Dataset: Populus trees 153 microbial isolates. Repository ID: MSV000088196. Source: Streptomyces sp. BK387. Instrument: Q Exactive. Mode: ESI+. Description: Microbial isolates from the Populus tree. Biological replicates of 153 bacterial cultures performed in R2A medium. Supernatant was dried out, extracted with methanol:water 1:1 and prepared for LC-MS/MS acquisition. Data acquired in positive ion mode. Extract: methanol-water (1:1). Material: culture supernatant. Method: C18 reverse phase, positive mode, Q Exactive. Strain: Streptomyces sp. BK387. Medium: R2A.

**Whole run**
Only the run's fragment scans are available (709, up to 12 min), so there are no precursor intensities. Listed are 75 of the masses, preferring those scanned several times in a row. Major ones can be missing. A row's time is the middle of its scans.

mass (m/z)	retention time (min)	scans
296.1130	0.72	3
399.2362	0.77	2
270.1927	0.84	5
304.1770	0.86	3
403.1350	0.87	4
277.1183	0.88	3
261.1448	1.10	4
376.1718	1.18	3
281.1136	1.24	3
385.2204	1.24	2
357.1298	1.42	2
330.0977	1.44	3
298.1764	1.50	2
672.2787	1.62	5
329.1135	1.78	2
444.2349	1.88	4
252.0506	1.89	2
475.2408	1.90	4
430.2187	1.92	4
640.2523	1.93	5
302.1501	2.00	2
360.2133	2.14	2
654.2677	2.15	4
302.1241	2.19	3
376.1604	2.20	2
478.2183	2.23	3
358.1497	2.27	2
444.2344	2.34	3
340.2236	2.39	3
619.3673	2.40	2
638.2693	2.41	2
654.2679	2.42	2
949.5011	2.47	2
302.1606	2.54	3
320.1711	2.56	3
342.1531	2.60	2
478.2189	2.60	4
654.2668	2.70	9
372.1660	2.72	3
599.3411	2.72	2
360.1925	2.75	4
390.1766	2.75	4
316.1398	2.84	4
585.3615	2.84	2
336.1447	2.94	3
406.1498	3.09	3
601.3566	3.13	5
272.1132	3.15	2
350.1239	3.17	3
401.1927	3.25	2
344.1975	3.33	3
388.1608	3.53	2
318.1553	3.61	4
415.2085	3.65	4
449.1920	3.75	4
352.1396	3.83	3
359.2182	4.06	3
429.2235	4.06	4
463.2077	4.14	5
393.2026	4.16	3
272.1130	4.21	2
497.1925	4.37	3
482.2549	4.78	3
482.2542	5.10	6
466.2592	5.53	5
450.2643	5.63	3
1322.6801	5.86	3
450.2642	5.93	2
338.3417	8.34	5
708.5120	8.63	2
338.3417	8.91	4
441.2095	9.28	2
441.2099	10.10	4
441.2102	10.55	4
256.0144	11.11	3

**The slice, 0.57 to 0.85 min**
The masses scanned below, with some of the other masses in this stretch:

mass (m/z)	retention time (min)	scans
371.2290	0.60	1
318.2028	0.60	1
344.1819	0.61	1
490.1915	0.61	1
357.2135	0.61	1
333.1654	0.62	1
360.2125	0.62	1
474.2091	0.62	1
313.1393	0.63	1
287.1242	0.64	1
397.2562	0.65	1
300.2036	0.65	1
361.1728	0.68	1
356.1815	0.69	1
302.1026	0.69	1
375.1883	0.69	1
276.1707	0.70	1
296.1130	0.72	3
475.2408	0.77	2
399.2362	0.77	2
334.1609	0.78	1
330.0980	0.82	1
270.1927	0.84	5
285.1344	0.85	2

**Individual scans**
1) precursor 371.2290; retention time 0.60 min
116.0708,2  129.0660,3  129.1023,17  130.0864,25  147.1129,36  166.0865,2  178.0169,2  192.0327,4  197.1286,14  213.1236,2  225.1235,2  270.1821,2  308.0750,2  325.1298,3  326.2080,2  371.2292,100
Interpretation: C17H31N4O5+; most likely C17H30N4O5 as [M+H]+. No structure assigned. Estimated probability 0.95. Class: Polypeptides.
Fragment ions: 116.0708 C5H10NO2+; 129.0660 C5H9N2O2+; 129.1023 C6H13N2O+; 130.0864 C6H12NO2+; 147.1129 C6H15N2O2+; 166.0865 C9H12NO2+; 197.1286 C10H17N2O2+; 213.1236 C10H17N2O3+; 225.1235 C11H17N2O3+; 270.1821 C13H24N3O3+; 326.2080 C16H28N3O4+ (loss of CH3NO); 371.2292 precursor
Chance of each structure for C17H30N4O5 [M+H]+: 24% Pyroglutamylisoleucyllysine, CCC(C)C(NC(=O)C1CCC(=O)N1)C(=O)NC(CCCCN)C(=O)O; 18% PyroGlu-Leu-Lys, CC(C)CC(NC(=O)C1CCC(=O)N1)C(=O)NC(CCCCN)C(=O)O; 58% none of these

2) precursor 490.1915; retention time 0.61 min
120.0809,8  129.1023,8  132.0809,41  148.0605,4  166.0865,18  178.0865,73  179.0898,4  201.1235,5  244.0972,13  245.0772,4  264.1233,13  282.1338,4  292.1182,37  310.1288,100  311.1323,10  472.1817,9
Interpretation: C21H32NO12+; most likely C21H31NO12 as [M+H]+. No structure assigned. Estimated probability 0.96.
Fragment ions: 120.0809 C8H10N+; 132.0809 C9H10N+; 148.0605 C5H10NO4+; 166.0865 C9H12NO2+; 178.0865 C10H12NO2+; 244.0972 C14H14NO3+; 264.1233 C14H18NO4+; 282.1338 C14H20NO5+; 292.1182 C15H18NO5+; 310.1288 C15H20NO6+; 472.1817 C21H30NO11+ (loss of H2O)
Chance of each structure for C21H31NO12 [M+H]+: 10% O=C(O)C(Cc1ccccc1)NCC1(O)OCC(O)C(OC2OC(CO)C(O)C(O)C2O)C1O; 90% none of these

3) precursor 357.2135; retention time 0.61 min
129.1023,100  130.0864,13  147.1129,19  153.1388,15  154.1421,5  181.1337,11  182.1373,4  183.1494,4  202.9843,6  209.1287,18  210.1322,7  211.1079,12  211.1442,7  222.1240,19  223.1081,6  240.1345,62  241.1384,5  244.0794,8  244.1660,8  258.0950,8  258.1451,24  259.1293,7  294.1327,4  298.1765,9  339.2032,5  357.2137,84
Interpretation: C16H29N4O5+; most likely C16H28N4O5 as [M+H]+. No structure assigned. Estimated probability 0.71.
Fragment ions: 129.1023 C6H13N2O+; 130.0864 C6H12NO2+; 147.1129 C6H15N2O2+; 153.1388 C9H17N2+; 181.1337 C10H17N2O+; 183.1494 C10H19N2O+; 209.1287 C11H17N2O2+; 211.1079 C10H15N2O3+; 211.1442 C11H19N2O2+; 222.1240 C11H16N3O2+; 223.1081 C11H15N2O3+; 240.1345 C11H18N3O3+; 244.1660 C11H22N3O3+; 258.1451 C11H20N3O4+ (loss of C5H9NO); 259.1293 C11H19N2O5+ (loss of C5H10N2); 298.1765 C14H24N3O4+ (loss of C2H5NO); 339.2032 C16H27N4O4+ (loss of H2O); 357.2137 precursor

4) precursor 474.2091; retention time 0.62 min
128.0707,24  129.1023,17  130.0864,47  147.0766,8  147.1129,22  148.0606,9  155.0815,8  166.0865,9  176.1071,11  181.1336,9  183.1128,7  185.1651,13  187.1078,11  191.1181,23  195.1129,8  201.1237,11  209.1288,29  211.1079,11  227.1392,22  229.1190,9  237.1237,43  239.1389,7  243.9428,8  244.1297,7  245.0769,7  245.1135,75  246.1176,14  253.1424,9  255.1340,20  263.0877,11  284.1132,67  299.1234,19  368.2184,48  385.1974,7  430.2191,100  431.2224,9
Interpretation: Neutral losses: CO2 to 430.2191. By mass alone: 155.0815 C7H11N2O2+, 148.0606 C5H10NO4+, 147.1129 C6H15N2O2+, 147.0766 C5H11N2O3+, 130.0864 C6H12NO2+, 129.1023 C6H13N2O+, 128.0707 C6H10NO2+. Candidate ion formulas, none certain: C20H32N3O10+ 0.23. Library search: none.

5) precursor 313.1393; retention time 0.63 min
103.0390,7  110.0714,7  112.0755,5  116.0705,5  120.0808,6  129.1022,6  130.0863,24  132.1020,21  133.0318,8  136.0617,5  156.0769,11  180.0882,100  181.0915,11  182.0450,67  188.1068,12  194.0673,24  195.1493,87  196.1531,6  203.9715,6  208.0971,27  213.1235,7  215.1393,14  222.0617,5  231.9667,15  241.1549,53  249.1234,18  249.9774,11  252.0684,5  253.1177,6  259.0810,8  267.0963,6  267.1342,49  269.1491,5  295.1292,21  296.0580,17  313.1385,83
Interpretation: Best ion formula, uncertain: C14H21N2O6+. Estimated probability 0.54.
Fragment ions: 103.0390 C4H7O3+; 112.0755 C6H10NO+; 116.0705 C5H10NO2+; 120.0808 C8H10N+; 129.1022 C6H13N2O+; 130.0863 C6H12NO2+; 132.1020 C6H14NO2+; 182.0450 C8H8NO4+; 188.1068 C12H14NO+; 195.1493 C11H19N2O+; 208.0971 C11H14NO3+; 213.1235 C10H17N2O3+; 215.1393 C10H19N2O3+ (loss of C4H2O3); 241.1549 C12H21N2O3+ (loss of C2O3); 249.1234 C13H17N2O3+ (loss of CH2O2 + H2O); 253.1177 C12H17N2O4+ (loss of C2H4O2); 267.1342 C13H19N2O4+ (loss of CH2O2); 269.1491 C13H21N2O4+ (loss of CO2); 295.1292 C14H19N2O5+ (loss of H2O); 313.1385 precursor

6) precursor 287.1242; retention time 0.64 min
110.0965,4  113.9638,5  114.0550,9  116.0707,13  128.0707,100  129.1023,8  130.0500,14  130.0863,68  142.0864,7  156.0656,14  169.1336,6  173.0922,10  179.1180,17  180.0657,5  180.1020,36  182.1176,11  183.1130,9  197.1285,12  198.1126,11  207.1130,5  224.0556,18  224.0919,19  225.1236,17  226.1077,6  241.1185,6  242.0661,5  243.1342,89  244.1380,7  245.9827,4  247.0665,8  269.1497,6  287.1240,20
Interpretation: Ion formula C12H19N2O6+; adduct and structure open. Estimated probability 0.99. Class: Carboxylic acids and derivatives.
Fragment ions: 110.0965 C7H12N+; 114.0550 C5H8NO2+; 116.0707 C5H10NO2+; 128.0707 C6H10NO2+; 129.1023 C6H13N2O+; 130.0500 C5H8NO3+; 130.0863 C6H12NO2+; 142.0864 C7H12NO2+; 156.0656 C7H10NO3+; 169.1336 C9H17N2O+; 173.0922 C7H13N2O3+; 179.1180 C10H15N2O+; 180.0657 C9H10NO3+; 180.1020 C10H14NO2+; 182.1176 C10H16NO2+; 183.1130 C9H15N2O2+; 197.1285 C10H17N2O2+ (loss of C2H2O4); 198.1126 C10H16NO3+ (loss of C2H3NO3); 207.1130 C11H15N2O2+ (loss of CH4O4); 224.0556 C10H10NO5+; 224.0919 C11H14NO4+ (loss of CH5NO2); 225.1236 C11H17N2O3+ (loss of CH2O3); 226.1077 C11H16NO4+ (loss of CH3NO2); 241.1185 C11H17N2O4+ (loss of CH2O2); 242.0661 C10H12NO6+ (loss of C2H7N); 243.1342 C11H19N2O4+ (loss of CO2); 287.1240 precursor

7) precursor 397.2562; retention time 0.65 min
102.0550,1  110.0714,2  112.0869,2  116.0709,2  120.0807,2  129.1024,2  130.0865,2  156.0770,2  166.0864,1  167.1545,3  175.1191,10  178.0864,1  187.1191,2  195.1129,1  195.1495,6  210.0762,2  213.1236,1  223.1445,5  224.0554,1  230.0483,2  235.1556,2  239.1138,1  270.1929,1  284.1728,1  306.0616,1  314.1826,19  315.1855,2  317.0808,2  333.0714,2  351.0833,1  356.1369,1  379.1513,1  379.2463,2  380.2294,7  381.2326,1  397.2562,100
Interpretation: Best ion formula, uncertain: C18H33N6O4+. Estimated probability 0.64.
Fragment ions: 102.0550 C4H8NO2+; 110.0714 C5H8N3+; 112.0869 C5H10N3+; 116.0709 C5H10NO2+; 120.0807 C8H10N+; 129.1024 C6H13N2O+; 130.0865 C6H12NO2+; 156.0770 C6H10N3O2+; 166.0864 C9H12NO2+; 167.1545 C10H19N2+; 175.1191 C6H15N4O2+; 178.0864 C10H12NO2+; 187.1191 C7H15N4O2+; 195.1129 C10H15N2O2+; 195.1495 C11H19N2O+; 210.0762 C10H12NO4+; 213.1236 C10H17N2O3+; 223.1445 C12H19N2O2+; 235.1556 C12H19N4O+; 239.1138 C10H15N4O3+; 270.1929 C12H24N5O2+; 284.1728 C12H22N5O3+; 314.1826 C13H24N5O4+ (loss of C5H9N); 379.2463 C18H31N6O3+ (loss of H2O); 380.2294 C18H30N5O4+ (loss of NH3); 397.2562 precursor

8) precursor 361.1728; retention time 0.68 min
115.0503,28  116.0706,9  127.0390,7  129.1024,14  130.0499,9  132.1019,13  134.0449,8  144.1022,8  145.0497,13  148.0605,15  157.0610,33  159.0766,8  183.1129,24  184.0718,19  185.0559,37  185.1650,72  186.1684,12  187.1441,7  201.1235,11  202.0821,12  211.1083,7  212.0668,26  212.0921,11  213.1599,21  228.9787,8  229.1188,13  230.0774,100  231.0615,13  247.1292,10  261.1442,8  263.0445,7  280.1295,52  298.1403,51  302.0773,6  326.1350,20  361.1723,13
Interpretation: C14H25N4O7+; most likely C14H24N4O7 as [M+H]+. No structure assigned. Estimated probability 0.96.
Fragment ions: 115.0503 C4H7N2O2+; 116.0706 C5H10NO2+; 127.0390 C6H7O3+; 129.1024 C6H13N2O+; 130.0499 C5H8NO3+; 132.1019 C6H14NO2+; 134.0449 C4H8NO4+; 144.1022 C7H14NO2+; 145.0497 C6H9O4+; 148.0605 C5H10NO4+; 157.0610 C6H9N2O3+; 159.0766 C6H11N2O3+; 183.1129 C9H15N2O2+; 184.0718 C7H10N3O3+; 185.0559 C7H9N2O4+; 185.1650 C10H21N2O+; 187.1441 C9H19N2O2+; 201.1235 C9H17N2O3+; 202.0821 C7H12N3O4+; 211.1083 C10H15N2O3+; 212.0668 C8H10N3O4+; 212.0921 C10H14NO4+; 213.1599 C11H21N2O2+; 229.1188 C10H17N2O4+; 230.0774 C8H12N3O5+; 231.0615 C8H11N2O6+; 247.1292 C10H19N2O5+; 261.1442 C11H21N2O5+; 280.1295 C13H18N3O4+; 298.1403 C13H20N3O5+ (loss of CH5NO2); 326.1350 C14H20N3O6+ (loss of H2O + NH3); 361.1723 precursor

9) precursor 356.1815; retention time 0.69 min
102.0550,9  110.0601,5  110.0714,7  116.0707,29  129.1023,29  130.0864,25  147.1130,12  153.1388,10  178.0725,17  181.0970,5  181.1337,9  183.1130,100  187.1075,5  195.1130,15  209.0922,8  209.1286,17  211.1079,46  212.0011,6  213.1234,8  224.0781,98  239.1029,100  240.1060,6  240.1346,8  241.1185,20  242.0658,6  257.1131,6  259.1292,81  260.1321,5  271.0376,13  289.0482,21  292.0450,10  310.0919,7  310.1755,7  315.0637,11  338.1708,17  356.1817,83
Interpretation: C16H26N3O6+; most likely C16H25N3O6 as [M+H]+. No structure assigned. Estimated probability 0.98.
Fragment ions: 102.0550 C4H8NO2+; 110.0601 C6H8NO+; 110.0714 C5H8N3+; 116.0707 C5H10NO2+; 129.1023 C6H13N2O+; 130.0864 C6H12NO2+; 147.1130 C6H15N2O2+; 153.1388 C9H17N2+; 181.0970 C9H13N2O2+; 181.1337 C10H17N2O+; 183.1130 C9H15N2O2+; 187.1075 C8H15N2O3+; 195.1130 C10H15N2O2+; 209.0922 C10H13N2O3+; 209.1286 C11H17N2O2+; 211.1079 C10H15N2O3+; 213.1234 C10H17N2O3+; 239.1029 C11H15N2O4+; 240.1346 C11H18N3O3+; 241.1185 C11H17N2O4+; 242.0658 C10H12NO6+; 257.1131 C11H17N2O5+ (loss of C5H9NO); 259.1292 C11H19N2O5+ (loss of C5H7NO); 310.1755 C15H24N3O4+ (loss of CH2O2); 338.1708 C16H24N3O5+ (loss of H2O); 356.1817 precursor

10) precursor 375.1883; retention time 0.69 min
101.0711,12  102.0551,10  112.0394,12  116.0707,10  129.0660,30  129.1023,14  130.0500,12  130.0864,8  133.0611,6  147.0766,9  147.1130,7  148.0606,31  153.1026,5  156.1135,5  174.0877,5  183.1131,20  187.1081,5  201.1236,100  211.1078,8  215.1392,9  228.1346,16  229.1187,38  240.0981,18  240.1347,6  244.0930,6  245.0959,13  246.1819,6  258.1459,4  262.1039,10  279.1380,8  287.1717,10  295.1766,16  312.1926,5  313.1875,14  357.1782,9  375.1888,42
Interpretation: C15H27N4O7+; most likely C15H26N4O7 as [M+H]+. No structure assigned. Estimated probability 0.94.
Fragment ions: 101.0711 C4H9N2O+; 102.0551 C4H8NO2+; 112.0394 C5H6NO2+; 116.0707 C5H10NO2+; 129.0660 C5H9N2O2+; 129.1023 C6H13N2O+; 130.0500 C5H8NO3+; 130.0864 C6H12NO2+; 133.0611 C4H9N2O3+; 147.0766 C5H11N2O3+; 147.1130 C6H15N2O2+; 148.0606 C5H10NO4+; 153.1026 C8H13N2O+; 156.1135 C7H14N3O+; 174.0877 C6H12N3O3+; 183.1131 C9H15N2O2+; 187.1081 C8H15N2O3+; 201.1236 C9H17N2O3+; 211.1078 C10H15N2O3+; 215.1392 C10H19N2O3+; 228.1346 C10H18N3O3+; 229.1187 C10H17N2O4+; 240.0981 C10H14N3O4+; 240.1347 C11H18N3O3+; 244.0930 C9H14N3O5+; 246.1819 C11H24N3O3+; 258.1459 C11H20N3O4+; 262.1039 C9H16N3O6+; 287.1717 C12H23N4O4+ (loss of C3H4O3); 295.1766 C14H23N4O3+ (loss of CH4O4); 313.1875 C14H25N4O4+ (loss of CH2O3); 357.1782 C15H25N4O6+ (loss of H2O); 375.1888 precursor

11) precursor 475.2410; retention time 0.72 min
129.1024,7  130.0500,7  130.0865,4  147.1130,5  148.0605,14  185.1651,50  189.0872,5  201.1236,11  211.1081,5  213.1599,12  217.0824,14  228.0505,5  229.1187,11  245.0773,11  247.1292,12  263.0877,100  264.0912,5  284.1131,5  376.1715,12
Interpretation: C20H35N4O9+; most likely C20H34N4O9 as [M+H]+. No structure assigned. Estimated probability 0.98. Class: Polypeptides.
Fragment ions: 129.1024 C6H13N2O+; 130.0500 C5H8NO3+; 130.0865 C6H12NO2+; 147.1130 C6H15N2O2+; 148.0605 C5H10NO4+; 185.1651 C10H21N2O+; 189.0872 C7H13N2O4+; 201.1236 C9H17N2O3+; 211.1081 C10H15N2O3+; 213.1599 C11H21N2O2+; 217.0824 C8H13N2O5+; 228.0505 C9H10NO6+; 229.1187 C10H17N2O4+; 245.0773 C9H13N2O6+; 247.1292 C10H19N2O5+; 263.0877 C9H15N2O7+; 284.1131 C13H18NO6+; 376.1715 C15H26N3O8+ (loss of C5H9NO)

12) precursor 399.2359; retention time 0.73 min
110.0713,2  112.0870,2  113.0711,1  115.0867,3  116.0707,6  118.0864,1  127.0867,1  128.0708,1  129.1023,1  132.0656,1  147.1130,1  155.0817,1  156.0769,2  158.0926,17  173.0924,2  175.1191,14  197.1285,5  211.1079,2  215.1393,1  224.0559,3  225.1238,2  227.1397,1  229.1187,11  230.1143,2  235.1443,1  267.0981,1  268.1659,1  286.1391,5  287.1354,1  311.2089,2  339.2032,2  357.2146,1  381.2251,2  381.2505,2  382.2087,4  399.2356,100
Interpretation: C17H31N6O5+; most likely C17H30N6O5 as [M+H]+. No structure assigned. Estimated probability 0.94.
Fragment ions: 110.0713 C5H8N3+; 112.0870 C5H10N3+; 113.0711 C5H9N2O+; 115.0867 C5H11N2O+; 116.0707 C5H10NO2+; 118.0864 C5H12NO2+; 127.0867 C6H11N2O+; 128.0708 C6H10NO2+; 129.1023 C6H13N2O+; 132.0656 C5H10NO3+; 147.1130 C6H15N2O2+; 155.0817 C7H11N2O2+; 156.0769 C6H10N3O2+; 158.0926 C6H12N3O2+; 173.0924 C7H13N2O3+; 175.1191 C6H15N4O2+; 197.1285 C10H17N2O2+; 211.1079 C10H15N2O3+; 215.1393 C10H19N2O3+; 224.0559 C10H10NO5+; 225.1238 C11H17N2O3+; 227.1397 C11H19N2O3+; 229.1187 C10H17N2O4+; 230.1143 C9H16N3O4+; 235.1443 C13H19N2O2+; 267.0981 C12H15N2O5+; 268.1659 C13H22N3O3+; 286.1391 C12H20N3O5+; 287.1354 C11H19N4O5+; 311.2089 C15H27N4O3+ (loss of C2H4N2O2); 339.2032 C16H27N4O4+ (loss of CH4N2O); 357.2146 C16H29N4O5+ (loss of CH2N2); 381.2251 C17H29N6O4+ (loss of H2O); 382.2087 C17H28N5O5+ (loss of NH3); 399.2356 precursor

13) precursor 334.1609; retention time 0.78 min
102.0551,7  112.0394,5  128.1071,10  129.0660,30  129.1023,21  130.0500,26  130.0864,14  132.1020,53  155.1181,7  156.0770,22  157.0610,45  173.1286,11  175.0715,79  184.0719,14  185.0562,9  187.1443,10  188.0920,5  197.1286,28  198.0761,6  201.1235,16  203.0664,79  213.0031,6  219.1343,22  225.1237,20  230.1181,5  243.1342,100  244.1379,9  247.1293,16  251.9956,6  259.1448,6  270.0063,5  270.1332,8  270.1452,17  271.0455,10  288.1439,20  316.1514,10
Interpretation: C13H24N3O7+; most likely C13H23N3O7 as [M+H]+. No structure assigned. Estimated probability 0.97.
Fragment ions: 102.0551 C4H8NO2+; 112.0394 C5H6NO2+; 128.1071 C7H14NO+; 129.0660 C5H9N2O2+; 129.1023 C6H13N2O+; 130.0500 C5H8NO3+; 130.0864 C6H12NO2+; 132.1020 C6H14NO2+; 155.1181 C8H15N2O+; 156.0770 C6H10N3O2+; 157.0610 C6H9N2O3+; 173.1286 C8H17N2O2+; 175.0715 C6H11N2O4+; 184.0719 C7H10N3O3+; 185.0562 C7H9N2O4+; 187.1443 C9H19N2O2+; 188.0920 C8H14NO4+; 197.1286 C10H17N2O2+; 198.0761 C9H12NO4+; 201.1235 C9H17N2O3+; 203.0664 C7H11N2O5+; 219.1343 C9H19N2O4+; 225.1237 C11H17N2O3+; 243.1342 C11H19N2O4+ (loss of C2H5NO3); 247.1293 C10H19N2O5+ (loss of C3H5NO2); 270.1452 C12H20N3O4+ (loss of CH2O2 + H2O); 316.1514 C13H22N3O6+ (loss of H2O)

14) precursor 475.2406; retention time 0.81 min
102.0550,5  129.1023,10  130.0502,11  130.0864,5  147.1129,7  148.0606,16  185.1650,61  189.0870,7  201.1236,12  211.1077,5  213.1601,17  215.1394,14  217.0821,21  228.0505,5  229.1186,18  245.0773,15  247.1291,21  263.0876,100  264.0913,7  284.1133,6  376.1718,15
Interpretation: C20H35N4O9+; most likely C20H34N4O9 as [M+H]+. No structure assigned. Estimated probability 0.98.
Fragment ions: 102.0550 C4H8NO2+; 129.1023 C6H13N2O+; 130.0502 C5H8NO3+; 130.0864 C6H12NO2+; 147.1129 C6H15N2O2+; 148.0606 C5H10NO4+; 185.1650 C10H21N2O+; 189.0870 C7H13N2O4+; 201.1236 C9H17N2O3+; 211.1077 C10H15N2O3+; 213.1601 C11H21N2O2+; 215.1394 C10H19N2O3+; 217.0821 C8H13N2O5+; 228.0505 C9H10NO6+; 229.1186 C10H17N2O4+; 245.0773 C9H13N2O6+; 247.1291 C10H19N2O5+; 263.0876 C9H15N2O7+; 284.1133 C13H18NO6+; 376.1718 C15H26N3O8+ (loss of C5H9NO)

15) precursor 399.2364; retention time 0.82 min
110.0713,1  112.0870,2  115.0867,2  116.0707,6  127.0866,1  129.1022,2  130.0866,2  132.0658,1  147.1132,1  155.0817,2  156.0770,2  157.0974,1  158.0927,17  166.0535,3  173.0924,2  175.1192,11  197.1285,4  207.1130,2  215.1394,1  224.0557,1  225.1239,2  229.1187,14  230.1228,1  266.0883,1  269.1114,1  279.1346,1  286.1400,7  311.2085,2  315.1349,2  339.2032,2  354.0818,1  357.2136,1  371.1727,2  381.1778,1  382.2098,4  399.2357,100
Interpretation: C17H31N6O5+; most likely C17H30N6O5 as [M+H]+. No structure assigned. Estimated probability 0.91.
Fragment ions: 110.0713 C5H8N3+; 112.0870 C5H10N3+; 115.0867 C5H11N2O+; 116.0707 C5H10NO2+; 127.0866 C6H11N2O+; 129.1022 C6H13N2O+; 130.0866 C6H12NO2+; 132.0658 C5H10NO3+; 147.1132 C6H15N2O2+; 155.0817 C7H11N2O2+; 156.0770 C6H10N3O2+; 157.0974 C7H13N2O2+; 158.0927 C6H12N3O2+; 166.0535 C11H6N2+•; 173.0924 C7H13N2O3+; 175.1192 C6H15N4O2+; 197.1285 C10H17N2O2+; 207.1130 C11H15N2O2+; 215.1394 C10H19N2O3+; 224.0557 C10H10NO5+; 225.1239 C11H17N2O3+; 229.1187 C10H17N2O4+; 279.1346 C14H19N2O4+; 286.1400 C12H20N3O5+; 311.2085 C15H27N4O3+ (loss of C2H4N2O2); 339.2032 C16H27N4O4+ (loss of CH4N2O); 357.2136 C16H29N4O5+ (loss of CH2N2); 382.2098 C17H28N5O5+ (loss of NH3); 399.2357 precursor

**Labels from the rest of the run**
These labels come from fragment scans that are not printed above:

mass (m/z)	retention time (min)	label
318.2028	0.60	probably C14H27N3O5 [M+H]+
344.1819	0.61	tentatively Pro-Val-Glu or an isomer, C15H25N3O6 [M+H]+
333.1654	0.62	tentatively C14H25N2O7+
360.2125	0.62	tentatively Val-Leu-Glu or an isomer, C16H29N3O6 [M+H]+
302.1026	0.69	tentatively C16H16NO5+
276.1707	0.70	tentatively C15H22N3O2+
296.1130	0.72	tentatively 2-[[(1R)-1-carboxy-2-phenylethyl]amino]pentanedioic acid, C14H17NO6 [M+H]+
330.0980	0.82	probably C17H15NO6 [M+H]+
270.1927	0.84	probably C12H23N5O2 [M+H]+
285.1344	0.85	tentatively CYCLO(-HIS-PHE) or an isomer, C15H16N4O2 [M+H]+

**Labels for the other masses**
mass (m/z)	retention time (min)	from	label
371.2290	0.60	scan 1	probably C17H30N4O5 [M+H]+
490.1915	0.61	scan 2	probably C21H31NO12 [M+H]+
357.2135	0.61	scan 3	probably C16H28N4O5 [M+H]+
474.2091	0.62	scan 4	not assigned
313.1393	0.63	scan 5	tentatively C14H21N2O6+
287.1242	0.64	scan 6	C12H19N2O6+
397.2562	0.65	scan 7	tentatively C18H33N6O4+
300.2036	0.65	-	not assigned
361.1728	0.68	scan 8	probably C14H24N4O7 [M+H]+
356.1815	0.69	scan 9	probably C16H25N3O6 [M+H]+
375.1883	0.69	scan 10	probably C15H26N4O7 [M+H]+
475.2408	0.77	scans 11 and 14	probably C20H34N4O9 [M+H]+
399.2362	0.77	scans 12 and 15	probably C17H30N6O5 [M+H]+
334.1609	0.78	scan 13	probably C13H23N3O7 [M+H]+